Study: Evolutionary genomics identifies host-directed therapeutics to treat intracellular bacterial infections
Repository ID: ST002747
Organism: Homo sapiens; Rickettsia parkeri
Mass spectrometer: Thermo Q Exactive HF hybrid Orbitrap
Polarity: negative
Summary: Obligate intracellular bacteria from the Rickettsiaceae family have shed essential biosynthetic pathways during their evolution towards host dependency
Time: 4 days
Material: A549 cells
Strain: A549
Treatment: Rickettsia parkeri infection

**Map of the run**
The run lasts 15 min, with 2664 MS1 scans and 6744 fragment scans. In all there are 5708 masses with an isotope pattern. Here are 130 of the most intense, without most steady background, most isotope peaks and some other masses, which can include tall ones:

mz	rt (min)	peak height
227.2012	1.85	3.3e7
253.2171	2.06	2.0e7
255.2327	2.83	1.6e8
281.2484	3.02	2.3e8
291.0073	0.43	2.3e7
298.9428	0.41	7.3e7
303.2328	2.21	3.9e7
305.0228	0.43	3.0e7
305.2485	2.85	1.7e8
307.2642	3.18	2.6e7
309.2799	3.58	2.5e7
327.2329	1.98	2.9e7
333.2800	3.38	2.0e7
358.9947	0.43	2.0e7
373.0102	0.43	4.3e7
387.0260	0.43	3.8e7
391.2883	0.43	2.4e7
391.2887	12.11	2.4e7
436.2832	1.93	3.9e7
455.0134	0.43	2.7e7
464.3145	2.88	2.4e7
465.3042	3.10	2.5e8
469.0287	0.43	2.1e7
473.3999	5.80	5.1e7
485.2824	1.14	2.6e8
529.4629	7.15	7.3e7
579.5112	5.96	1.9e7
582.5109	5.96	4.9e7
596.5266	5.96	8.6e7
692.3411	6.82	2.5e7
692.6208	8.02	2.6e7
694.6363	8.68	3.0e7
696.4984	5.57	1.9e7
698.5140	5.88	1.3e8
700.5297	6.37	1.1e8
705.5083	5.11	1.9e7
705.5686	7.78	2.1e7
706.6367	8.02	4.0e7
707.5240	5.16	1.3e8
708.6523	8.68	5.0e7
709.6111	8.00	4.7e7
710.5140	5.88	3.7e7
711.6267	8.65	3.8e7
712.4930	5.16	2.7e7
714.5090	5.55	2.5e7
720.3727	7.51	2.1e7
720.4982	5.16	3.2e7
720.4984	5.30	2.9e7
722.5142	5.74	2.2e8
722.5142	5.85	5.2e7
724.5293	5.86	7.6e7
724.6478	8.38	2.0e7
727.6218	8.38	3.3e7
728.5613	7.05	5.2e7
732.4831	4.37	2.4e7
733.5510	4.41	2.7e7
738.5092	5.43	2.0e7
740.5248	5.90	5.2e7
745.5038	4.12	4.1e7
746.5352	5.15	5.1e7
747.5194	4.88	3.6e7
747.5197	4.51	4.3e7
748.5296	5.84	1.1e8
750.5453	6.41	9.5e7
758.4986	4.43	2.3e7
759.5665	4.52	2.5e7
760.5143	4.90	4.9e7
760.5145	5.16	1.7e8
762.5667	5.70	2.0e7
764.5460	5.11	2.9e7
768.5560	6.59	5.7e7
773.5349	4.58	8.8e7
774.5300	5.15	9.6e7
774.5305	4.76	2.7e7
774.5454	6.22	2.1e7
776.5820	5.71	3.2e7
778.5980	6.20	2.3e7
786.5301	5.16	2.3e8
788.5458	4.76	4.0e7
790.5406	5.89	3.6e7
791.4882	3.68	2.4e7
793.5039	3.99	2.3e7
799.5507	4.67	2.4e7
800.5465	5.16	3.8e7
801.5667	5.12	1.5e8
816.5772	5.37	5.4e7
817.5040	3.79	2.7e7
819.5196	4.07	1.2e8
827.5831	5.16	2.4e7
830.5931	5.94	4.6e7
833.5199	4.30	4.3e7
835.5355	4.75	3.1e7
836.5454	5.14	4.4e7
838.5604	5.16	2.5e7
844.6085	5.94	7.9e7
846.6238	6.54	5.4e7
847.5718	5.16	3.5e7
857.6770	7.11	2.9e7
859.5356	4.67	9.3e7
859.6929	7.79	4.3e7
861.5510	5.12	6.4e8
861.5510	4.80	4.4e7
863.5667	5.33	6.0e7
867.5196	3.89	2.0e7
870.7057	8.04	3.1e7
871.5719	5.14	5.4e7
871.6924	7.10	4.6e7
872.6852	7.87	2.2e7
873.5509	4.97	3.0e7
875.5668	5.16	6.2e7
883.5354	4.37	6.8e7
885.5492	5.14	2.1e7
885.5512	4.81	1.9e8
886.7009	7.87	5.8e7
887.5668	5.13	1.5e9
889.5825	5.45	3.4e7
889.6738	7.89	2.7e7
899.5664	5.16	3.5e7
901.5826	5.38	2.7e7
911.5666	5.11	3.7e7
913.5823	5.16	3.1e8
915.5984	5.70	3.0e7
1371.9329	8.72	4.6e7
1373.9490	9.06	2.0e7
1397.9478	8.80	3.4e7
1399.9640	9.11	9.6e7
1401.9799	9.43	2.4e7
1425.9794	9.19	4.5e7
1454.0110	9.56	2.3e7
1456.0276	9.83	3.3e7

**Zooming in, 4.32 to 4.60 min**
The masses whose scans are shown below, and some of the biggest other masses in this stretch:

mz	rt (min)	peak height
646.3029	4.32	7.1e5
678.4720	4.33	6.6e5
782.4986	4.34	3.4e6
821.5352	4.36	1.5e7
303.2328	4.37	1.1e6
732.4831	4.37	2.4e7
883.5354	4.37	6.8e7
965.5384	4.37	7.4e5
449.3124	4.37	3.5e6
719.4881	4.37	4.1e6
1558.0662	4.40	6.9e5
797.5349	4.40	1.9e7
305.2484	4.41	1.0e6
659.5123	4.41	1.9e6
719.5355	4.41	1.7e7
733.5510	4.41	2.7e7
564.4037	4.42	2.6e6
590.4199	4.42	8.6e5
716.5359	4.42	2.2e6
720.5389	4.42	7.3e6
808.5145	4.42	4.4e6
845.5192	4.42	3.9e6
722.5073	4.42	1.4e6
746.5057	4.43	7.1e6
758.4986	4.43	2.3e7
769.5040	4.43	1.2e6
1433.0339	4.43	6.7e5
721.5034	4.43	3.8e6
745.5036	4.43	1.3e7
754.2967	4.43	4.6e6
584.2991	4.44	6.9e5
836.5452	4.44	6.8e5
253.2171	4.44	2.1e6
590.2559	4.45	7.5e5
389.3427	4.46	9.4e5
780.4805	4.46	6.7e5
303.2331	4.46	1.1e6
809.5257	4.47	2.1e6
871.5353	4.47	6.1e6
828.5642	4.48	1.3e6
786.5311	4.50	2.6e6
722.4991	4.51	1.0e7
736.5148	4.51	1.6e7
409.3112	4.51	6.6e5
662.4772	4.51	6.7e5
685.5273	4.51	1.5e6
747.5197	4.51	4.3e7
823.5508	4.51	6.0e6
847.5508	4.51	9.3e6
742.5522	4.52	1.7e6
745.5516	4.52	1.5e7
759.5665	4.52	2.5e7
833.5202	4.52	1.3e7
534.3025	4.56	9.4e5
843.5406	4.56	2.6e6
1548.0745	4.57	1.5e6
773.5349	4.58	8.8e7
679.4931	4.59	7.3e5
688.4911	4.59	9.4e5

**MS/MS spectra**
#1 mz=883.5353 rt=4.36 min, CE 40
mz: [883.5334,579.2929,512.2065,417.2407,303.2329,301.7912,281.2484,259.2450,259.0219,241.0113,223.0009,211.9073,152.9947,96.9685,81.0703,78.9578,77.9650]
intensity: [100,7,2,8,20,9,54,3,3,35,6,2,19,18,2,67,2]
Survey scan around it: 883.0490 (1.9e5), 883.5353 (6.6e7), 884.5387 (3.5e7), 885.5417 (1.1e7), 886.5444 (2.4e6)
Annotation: phosphatidylinositol; PI 18:1_20:4; C47H81O13P; [M-H]-.
Peaks:
- 96.9685 H2O4P-
- 152.9947 C3H6O5P-
- 223.0009 C6H8O7P-
- 241.0113 C6H10O8P-
- 281.2484 C18H33O2-
- 303.2329 C20H31O2-
- 417.2407 C21H38O6P-
- 579.2929 C27H48O11P-
- 883.5334 precursor

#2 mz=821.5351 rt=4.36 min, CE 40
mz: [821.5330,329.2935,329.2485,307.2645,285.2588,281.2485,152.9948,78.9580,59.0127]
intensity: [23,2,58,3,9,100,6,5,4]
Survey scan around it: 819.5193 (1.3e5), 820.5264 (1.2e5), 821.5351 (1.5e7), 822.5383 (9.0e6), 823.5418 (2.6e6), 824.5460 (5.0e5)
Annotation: Level 3: PG 18:1_22:5 | C46H79O10P | [M-H]-.
Peaks:
- 78.9580 O3P-
- 152.9948 C3H6O5P-
- 281.2485 C18H33O2-
- 285.2588 C21H33-
- 329.2485 C22H33O2-
- 821.5330 precursor

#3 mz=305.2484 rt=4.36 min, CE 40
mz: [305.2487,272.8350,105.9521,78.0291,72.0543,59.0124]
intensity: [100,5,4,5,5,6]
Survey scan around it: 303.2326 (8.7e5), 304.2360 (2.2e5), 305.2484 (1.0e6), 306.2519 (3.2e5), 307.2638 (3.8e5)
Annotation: Best ion formula, uncertain: C20H33O2-. A better scan would help confirm this.

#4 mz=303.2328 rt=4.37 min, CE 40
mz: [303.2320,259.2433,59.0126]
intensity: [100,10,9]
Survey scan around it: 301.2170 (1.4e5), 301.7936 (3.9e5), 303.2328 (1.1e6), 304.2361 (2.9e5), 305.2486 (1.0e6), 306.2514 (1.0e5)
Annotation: Likely formula C20H32O2 ([M-H]-, ion C20H31O2-). A better scan would help confirm this.
Peaks:
- 259.2433 C19H31- (loss of CO2)
- 303.2320 precursor

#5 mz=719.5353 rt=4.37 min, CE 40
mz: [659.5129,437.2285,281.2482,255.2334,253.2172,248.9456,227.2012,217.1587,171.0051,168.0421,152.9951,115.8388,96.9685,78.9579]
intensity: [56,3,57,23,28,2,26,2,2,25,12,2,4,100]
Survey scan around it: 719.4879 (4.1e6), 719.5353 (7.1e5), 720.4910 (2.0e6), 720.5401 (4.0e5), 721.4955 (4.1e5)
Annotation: Best ion formula, uncertain: C38H76N2O8P-. The spectrum may be mixed.
Peaks:
- 152.9951 C3H6O5P-
- 168.0421 C4H11NO4P-
- 227.2012 C14H27O2-
- 253.2172 C16H29O2-
- 255.2334 C16H31O2-
- 281.2482 C18H33O2-
- 659.5129 C36H72N2O6P- (loss of C2H4O2)

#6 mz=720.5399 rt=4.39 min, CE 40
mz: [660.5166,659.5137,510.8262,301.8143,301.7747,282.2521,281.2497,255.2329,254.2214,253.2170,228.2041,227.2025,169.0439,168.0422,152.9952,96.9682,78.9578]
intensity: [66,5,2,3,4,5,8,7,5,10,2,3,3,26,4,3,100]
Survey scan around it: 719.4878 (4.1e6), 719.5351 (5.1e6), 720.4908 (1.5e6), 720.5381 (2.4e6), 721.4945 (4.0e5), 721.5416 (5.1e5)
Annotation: Best ion formula, uncertain: C38H76N2O8P-. What was isolated is the M+1 isotope of that ion.

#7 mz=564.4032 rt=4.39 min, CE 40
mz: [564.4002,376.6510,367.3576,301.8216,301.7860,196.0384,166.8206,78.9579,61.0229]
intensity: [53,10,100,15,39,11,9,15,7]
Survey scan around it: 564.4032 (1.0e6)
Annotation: LPE 24:0, C29H60NO7P, [M-H]-; lysophosphatidylethanolamine by its class-specific fragments. Branching and the place of the chain on the backbone are not determined.
Peaks:
- 196.0384 C5H11NO5P-
- 367.3576 C24H47O2-
- 564.4002 precursor

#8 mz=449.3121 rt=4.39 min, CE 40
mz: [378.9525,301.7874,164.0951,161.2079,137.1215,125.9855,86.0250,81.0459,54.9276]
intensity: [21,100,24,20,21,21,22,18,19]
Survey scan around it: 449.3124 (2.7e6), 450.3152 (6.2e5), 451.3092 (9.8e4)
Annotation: No annotation.

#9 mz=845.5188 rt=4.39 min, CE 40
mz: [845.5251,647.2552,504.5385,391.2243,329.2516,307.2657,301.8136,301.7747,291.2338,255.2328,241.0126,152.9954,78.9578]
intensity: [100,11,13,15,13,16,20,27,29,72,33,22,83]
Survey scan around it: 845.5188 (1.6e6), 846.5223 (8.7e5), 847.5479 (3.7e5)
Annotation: phosphatidylinositol; PI 16:0_19:3; C44H79O13P; [M-H]-.
Peaks:
- 152.9954 C3H6O5P-
- 255.2328 C16H31O2-
- 391.2243 C19H36O6P-
- 845.5251 precursor

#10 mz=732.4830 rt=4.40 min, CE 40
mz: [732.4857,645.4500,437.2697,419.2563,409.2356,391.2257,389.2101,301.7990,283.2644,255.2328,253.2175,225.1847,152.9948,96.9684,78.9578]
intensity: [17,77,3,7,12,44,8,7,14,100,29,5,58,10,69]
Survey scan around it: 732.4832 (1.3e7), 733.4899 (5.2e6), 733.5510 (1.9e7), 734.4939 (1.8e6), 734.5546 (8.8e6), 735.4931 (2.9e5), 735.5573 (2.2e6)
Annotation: phosphatidylserine; PS 16:0_16:1; C38H72NO10P; [M-H]-.
Peaks:
- 152.9948 C3H6O5P-
- 225.1847 C14H25O2-
- 253.2175 C16H29O2-
- 255.2328 C16H31O2-
- 283.2644 C18H35O2-
- 389.2101 C19H34O6P-
- 391.2257 C19H36O6P-
- 409.2356 C19H38O7P-
- 419.2563 C21H40O6P-
- 645.4500 C35H66O8P- (loss of C3H5NO2)
- 732.4857 precursor

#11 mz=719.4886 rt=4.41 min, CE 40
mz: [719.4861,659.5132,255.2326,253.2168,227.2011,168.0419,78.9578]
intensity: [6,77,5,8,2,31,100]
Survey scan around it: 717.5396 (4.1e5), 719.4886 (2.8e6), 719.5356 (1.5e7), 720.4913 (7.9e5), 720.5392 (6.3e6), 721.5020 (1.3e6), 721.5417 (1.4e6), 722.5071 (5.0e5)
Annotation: The ion is C38H72O10P-. A better scan would help confirm this. The spectrum may be mixed.

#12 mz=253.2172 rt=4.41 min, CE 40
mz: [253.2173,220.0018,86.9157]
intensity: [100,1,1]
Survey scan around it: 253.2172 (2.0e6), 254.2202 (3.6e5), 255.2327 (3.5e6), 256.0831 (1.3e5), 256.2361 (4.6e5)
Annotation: Best ion formula, uncertain: C16H29O2-. A better scan would help confirm this.

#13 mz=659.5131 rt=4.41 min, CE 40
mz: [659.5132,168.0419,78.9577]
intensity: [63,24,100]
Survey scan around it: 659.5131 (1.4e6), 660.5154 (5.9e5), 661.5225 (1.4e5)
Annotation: Best ion formula, uncertain: C36H72N2O6P-.

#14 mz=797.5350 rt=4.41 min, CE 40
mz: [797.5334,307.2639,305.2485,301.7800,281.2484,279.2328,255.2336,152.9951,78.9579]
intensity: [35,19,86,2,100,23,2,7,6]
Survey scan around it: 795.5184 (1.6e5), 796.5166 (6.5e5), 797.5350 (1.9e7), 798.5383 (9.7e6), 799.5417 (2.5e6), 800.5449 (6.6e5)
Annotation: Lipid: PG 18:1_20:3 (C44H79O10P, [M-H]-). Chain lengths come from the fragments; sn-positions and double-bond positions are open.
Peaks:
- 152.9951 C3H6O5P-
- 279.2328 C18H31O2-
- 281.2484 C18H33O2-
- 305.2485 C20H33O2-
- 307.2639 C20H35O2-
- 797.5334 precursor

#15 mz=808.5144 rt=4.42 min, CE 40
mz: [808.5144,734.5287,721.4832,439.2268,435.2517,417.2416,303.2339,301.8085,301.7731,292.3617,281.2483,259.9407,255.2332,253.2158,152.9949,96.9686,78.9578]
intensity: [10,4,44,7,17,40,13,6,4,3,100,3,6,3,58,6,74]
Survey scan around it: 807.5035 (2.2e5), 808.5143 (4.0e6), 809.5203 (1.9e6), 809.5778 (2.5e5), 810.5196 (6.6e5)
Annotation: phosphatidylserine; PS 18:1_20:4; C44H76NO10P; [M-H]-. Double-bond positions are not determined.
Peaks:
- 96.9686 H2O4P-
- 152.9949 C3H6O5P-
- 255.2332 C16H31O2-
- 281.2483 C18H33O2-
- 435.2517 C21H40O7P-
- 439.2268 C30H31O3-
- 808.5144 precursor

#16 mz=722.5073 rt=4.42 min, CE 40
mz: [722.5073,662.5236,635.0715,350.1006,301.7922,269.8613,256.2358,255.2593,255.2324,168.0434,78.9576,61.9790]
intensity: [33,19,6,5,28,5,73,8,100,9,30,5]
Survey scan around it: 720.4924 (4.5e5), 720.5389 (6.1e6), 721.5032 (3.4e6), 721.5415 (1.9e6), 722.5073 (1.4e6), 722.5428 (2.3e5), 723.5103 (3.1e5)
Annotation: The ion is C38H74O10P-. What was isolated is the M+1 isotope of that ion.

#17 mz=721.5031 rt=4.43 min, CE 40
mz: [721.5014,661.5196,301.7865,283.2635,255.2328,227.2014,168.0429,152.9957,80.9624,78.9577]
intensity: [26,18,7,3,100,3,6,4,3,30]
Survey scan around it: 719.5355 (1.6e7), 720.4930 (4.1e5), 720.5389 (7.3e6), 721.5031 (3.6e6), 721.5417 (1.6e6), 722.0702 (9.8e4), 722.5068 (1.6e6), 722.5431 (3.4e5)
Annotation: PG 16:0_16:0, C38H75O10P, [M-H]-; phosphatidylglycerol (or its isomer BMP) by its class-specific fragments.
Peaks:
- 255.2328 C16H31O2-
- 721.5014 precursor

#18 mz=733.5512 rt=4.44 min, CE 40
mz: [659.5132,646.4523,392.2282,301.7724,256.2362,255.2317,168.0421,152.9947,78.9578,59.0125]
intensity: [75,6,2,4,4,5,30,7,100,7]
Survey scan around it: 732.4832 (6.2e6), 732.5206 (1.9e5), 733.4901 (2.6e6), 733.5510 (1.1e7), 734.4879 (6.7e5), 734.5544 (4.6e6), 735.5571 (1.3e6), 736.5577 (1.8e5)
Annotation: The ion is C39H78N2O8P-.
Peaks:
- 168.0421 C4H11NO4P-
- 255.2317 C16H31O2-
- 659.5132 C36H72N2O6P- (loss of C3H6O2)

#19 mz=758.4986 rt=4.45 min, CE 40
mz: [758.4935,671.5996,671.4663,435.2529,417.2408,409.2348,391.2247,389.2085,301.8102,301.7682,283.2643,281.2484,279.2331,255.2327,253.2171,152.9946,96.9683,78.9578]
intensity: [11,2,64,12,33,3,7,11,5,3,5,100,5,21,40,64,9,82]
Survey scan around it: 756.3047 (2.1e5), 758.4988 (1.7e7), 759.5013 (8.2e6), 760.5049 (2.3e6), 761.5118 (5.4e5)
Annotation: [M-H]- of PS 16:1_18:1, C40H74NO10P (rule-based lipid annotation).
Peaks:
- 253.2171 C16H29O2-
- 255.2327 C16H31O2-
- 279.2331 C18H31O2-
- 281.2484 C18H33O2-
- 283.2643 C18H35O2-
- 389.2085 C19H34O6P-
- 391.2247 C19H36O6P-
- 417.2408 C21H38O6P-
- 435.2529 C24H38NO4P-•
- 671.4663 C37H68O8P- (loss of C3H5NO2)
- 758.4935 precursor

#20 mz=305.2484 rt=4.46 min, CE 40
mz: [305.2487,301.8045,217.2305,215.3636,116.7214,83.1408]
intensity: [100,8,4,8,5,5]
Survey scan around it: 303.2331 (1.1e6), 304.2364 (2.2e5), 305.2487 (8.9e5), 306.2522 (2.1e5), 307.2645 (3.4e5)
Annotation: Best ion formula, uncertain: C20H33O2-. May be an in-source fragment.

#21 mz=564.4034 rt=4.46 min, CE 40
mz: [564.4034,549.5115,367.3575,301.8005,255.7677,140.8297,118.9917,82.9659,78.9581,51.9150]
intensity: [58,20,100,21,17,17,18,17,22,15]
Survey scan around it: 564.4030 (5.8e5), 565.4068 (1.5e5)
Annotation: Best ion formula, uncertain: C29H59NO7P-. A better scan would help confirm this.

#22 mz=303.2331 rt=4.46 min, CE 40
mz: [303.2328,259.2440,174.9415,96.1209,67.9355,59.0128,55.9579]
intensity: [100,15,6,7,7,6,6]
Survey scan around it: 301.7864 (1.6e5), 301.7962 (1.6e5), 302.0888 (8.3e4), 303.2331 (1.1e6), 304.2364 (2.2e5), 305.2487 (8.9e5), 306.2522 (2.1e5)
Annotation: Best ion formula, uncertain: C20H31O2-. May be an in-source fragment.

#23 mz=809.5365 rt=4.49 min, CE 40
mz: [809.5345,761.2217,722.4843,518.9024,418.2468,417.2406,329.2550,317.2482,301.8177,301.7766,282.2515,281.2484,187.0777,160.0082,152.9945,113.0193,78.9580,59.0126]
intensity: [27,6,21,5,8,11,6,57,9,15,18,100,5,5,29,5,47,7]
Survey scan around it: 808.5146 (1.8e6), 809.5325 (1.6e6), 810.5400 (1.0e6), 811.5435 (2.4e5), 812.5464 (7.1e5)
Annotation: Level 3: PG 18:1_21:4 | C45H79O10P | [M-H]-.
Peaks:
- 78.9580 O3P-
- 281.2484 C18H33O2-
- 317.2482 C21H33O2-
- 417.2406 C21H38O6P-
- 809.5345 precursor

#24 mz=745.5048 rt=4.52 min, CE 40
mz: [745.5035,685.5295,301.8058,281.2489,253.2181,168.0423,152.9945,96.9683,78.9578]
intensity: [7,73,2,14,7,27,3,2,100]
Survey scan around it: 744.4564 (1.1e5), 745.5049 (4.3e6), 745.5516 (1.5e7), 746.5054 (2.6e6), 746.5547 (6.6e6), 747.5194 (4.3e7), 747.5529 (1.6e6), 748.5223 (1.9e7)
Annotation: The ion is C40H74O10P-. A better scan would help confirm this. The spectrum may be mixed.

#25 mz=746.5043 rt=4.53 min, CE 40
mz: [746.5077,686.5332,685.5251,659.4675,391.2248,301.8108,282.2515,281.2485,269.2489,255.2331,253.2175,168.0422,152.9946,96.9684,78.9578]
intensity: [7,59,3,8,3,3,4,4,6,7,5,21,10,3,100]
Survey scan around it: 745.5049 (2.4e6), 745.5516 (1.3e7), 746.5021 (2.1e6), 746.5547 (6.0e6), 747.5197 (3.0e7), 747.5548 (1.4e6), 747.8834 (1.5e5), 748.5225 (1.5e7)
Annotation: Best ion formula, uncertain: C40H74O10P-. What was isolated is the M+1 isotope of that ion. The spectrum may be mixed.

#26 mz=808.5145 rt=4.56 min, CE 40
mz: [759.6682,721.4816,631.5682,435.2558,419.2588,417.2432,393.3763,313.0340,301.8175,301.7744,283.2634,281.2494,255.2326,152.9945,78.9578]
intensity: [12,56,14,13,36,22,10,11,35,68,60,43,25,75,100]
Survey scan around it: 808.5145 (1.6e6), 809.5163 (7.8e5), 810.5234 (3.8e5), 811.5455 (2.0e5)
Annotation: The ion is C44H75NO10P-.

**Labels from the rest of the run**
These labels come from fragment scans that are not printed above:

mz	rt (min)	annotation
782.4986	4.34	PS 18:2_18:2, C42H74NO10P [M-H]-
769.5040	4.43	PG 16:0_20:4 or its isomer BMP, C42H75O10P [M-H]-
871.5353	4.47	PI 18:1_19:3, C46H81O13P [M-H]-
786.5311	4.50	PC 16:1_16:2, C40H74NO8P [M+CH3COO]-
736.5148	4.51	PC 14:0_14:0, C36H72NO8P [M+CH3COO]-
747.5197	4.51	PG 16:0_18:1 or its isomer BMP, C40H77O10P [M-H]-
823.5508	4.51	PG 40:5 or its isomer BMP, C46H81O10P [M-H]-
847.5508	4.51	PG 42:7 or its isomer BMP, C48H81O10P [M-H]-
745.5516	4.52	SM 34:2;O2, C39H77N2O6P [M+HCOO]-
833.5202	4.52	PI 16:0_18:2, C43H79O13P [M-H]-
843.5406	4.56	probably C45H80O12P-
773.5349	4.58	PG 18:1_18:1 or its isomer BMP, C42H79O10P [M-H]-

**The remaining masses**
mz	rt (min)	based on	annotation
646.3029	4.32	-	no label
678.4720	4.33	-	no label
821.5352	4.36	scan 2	PG 18:1_22:5 or its isomer BMP, C46H79O10P [M-H]-
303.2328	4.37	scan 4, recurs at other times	probably C20H32O2 [M-H]- (perhaps background, or a peak's tail)
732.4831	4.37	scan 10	PS 16:0_16:1, C38H72NO10P [M-H]-
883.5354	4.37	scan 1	PI 18:1_20:4, C47H81O13P [M-H]-
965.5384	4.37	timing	probably [M-H+CH3COONa]- of the molecule that gives 883.5354 (PI 18:1_20:4)
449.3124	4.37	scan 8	no label
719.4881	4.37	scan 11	probably C38H72O10P- (the spectrum may be mixed)
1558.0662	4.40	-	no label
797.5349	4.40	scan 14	PG 18:1_20:3 or its isomer BMP, C44H79O10P [M-H]-
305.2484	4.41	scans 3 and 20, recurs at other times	tentatively C20H33O2- (perhaps background, or a peak's tail)
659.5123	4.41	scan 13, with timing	C36H72N2O6P-, probably an in-source fragment of the molecule that gives 733.5510 (C39H78N2O8P-)
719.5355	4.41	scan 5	tentatively C38H76N2O8P- (the spectrum may be mixed)
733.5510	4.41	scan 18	C39H78N2O8P-
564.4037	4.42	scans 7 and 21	LPE 24:0, C29H60NO7P [M-H]-
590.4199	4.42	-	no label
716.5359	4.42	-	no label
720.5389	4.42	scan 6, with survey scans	probably an isotope peak of 719.5355
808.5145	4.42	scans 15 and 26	PS 18:1_20:4, C44H76NO10P [M-H]-
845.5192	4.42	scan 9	PI 16:0_19:3, C44H79O13P [M-H]-
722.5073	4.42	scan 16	perhaps an isotope peak of C38H74O10P-
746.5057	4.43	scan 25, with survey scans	probably an isotope peak of 745.5036
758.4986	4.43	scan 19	PS 16:1_18:1, C40H74NO10P [M-H]-
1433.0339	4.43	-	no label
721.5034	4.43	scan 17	PG 16:0_16:0 or its isomer BMP, C38H75O10P [M-H]-
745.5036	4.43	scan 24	probably C40H74O10P- (the spectrum may be mixed)
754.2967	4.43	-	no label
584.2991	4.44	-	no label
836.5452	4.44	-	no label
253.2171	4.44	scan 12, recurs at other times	tentatively C16H29O2- (perhaps background, or a peak's tail)
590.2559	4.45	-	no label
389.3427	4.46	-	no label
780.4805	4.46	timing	probably [M+Na-2H]- of the molecule that gives 758.4986 (PS 16:1_18:1)
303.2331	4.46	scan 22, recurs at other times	tentatively C20H31O2- (perhaps background, or a peak's tail)
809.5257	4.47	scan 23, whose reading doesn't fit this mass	no label
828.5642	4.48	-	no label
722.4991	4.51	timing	probably [M+HCOO]- of the molecule that gives 736.5148 (PC 14:0_14:0)
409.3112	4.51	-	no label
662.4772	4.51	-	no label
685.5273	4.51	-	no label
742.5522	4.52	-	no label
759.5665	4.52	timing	probably [M+CH3COO]- of the molecule that gives 745.5516 (SM 34:2;O2)
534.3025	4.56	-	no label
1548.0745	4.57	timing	probably [2M-H]- of the molecule that gives 773.5349 (PG 18:1_18:1 or its isomer BMP)
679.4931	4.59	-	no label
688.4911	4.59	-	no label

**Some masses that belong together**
- At 4.37 min, 2 masses probably come from one molecule, PI 18:1_20:4 (C47H81O13P): 883.5354 [M-H]- and 965.5384 [M-H+CH3COONa]-.
- At 4.43 min, 2 masses probably come from one molecule, PS 16:1_18:1 (C40H74NO10P): 758.4986 [M-H]- and 780.4805 [M+Na-2H]-.
- At 4.51 min, 2 masses probably come from one molecule, PC 14:0_14:0 (C36H72NO8P): 736.5148 [M+CH3COO]- and 722.4991 [M+HCOO]-.
- At 4.52 min, 2 masses probably come from one molecule, SM 34:2;O2 (C39H77N2O6P): 745.5516 [M+HCOO]- and 759.5665 [M+CH3COO]-.
- At 4.58 min, 2 masses probably come from one molecule, PG 18:1_18:1 or its isomer BMP (C42H79O10P): 773.5349 [M-H]- and 1548.0745 [2M-H]-.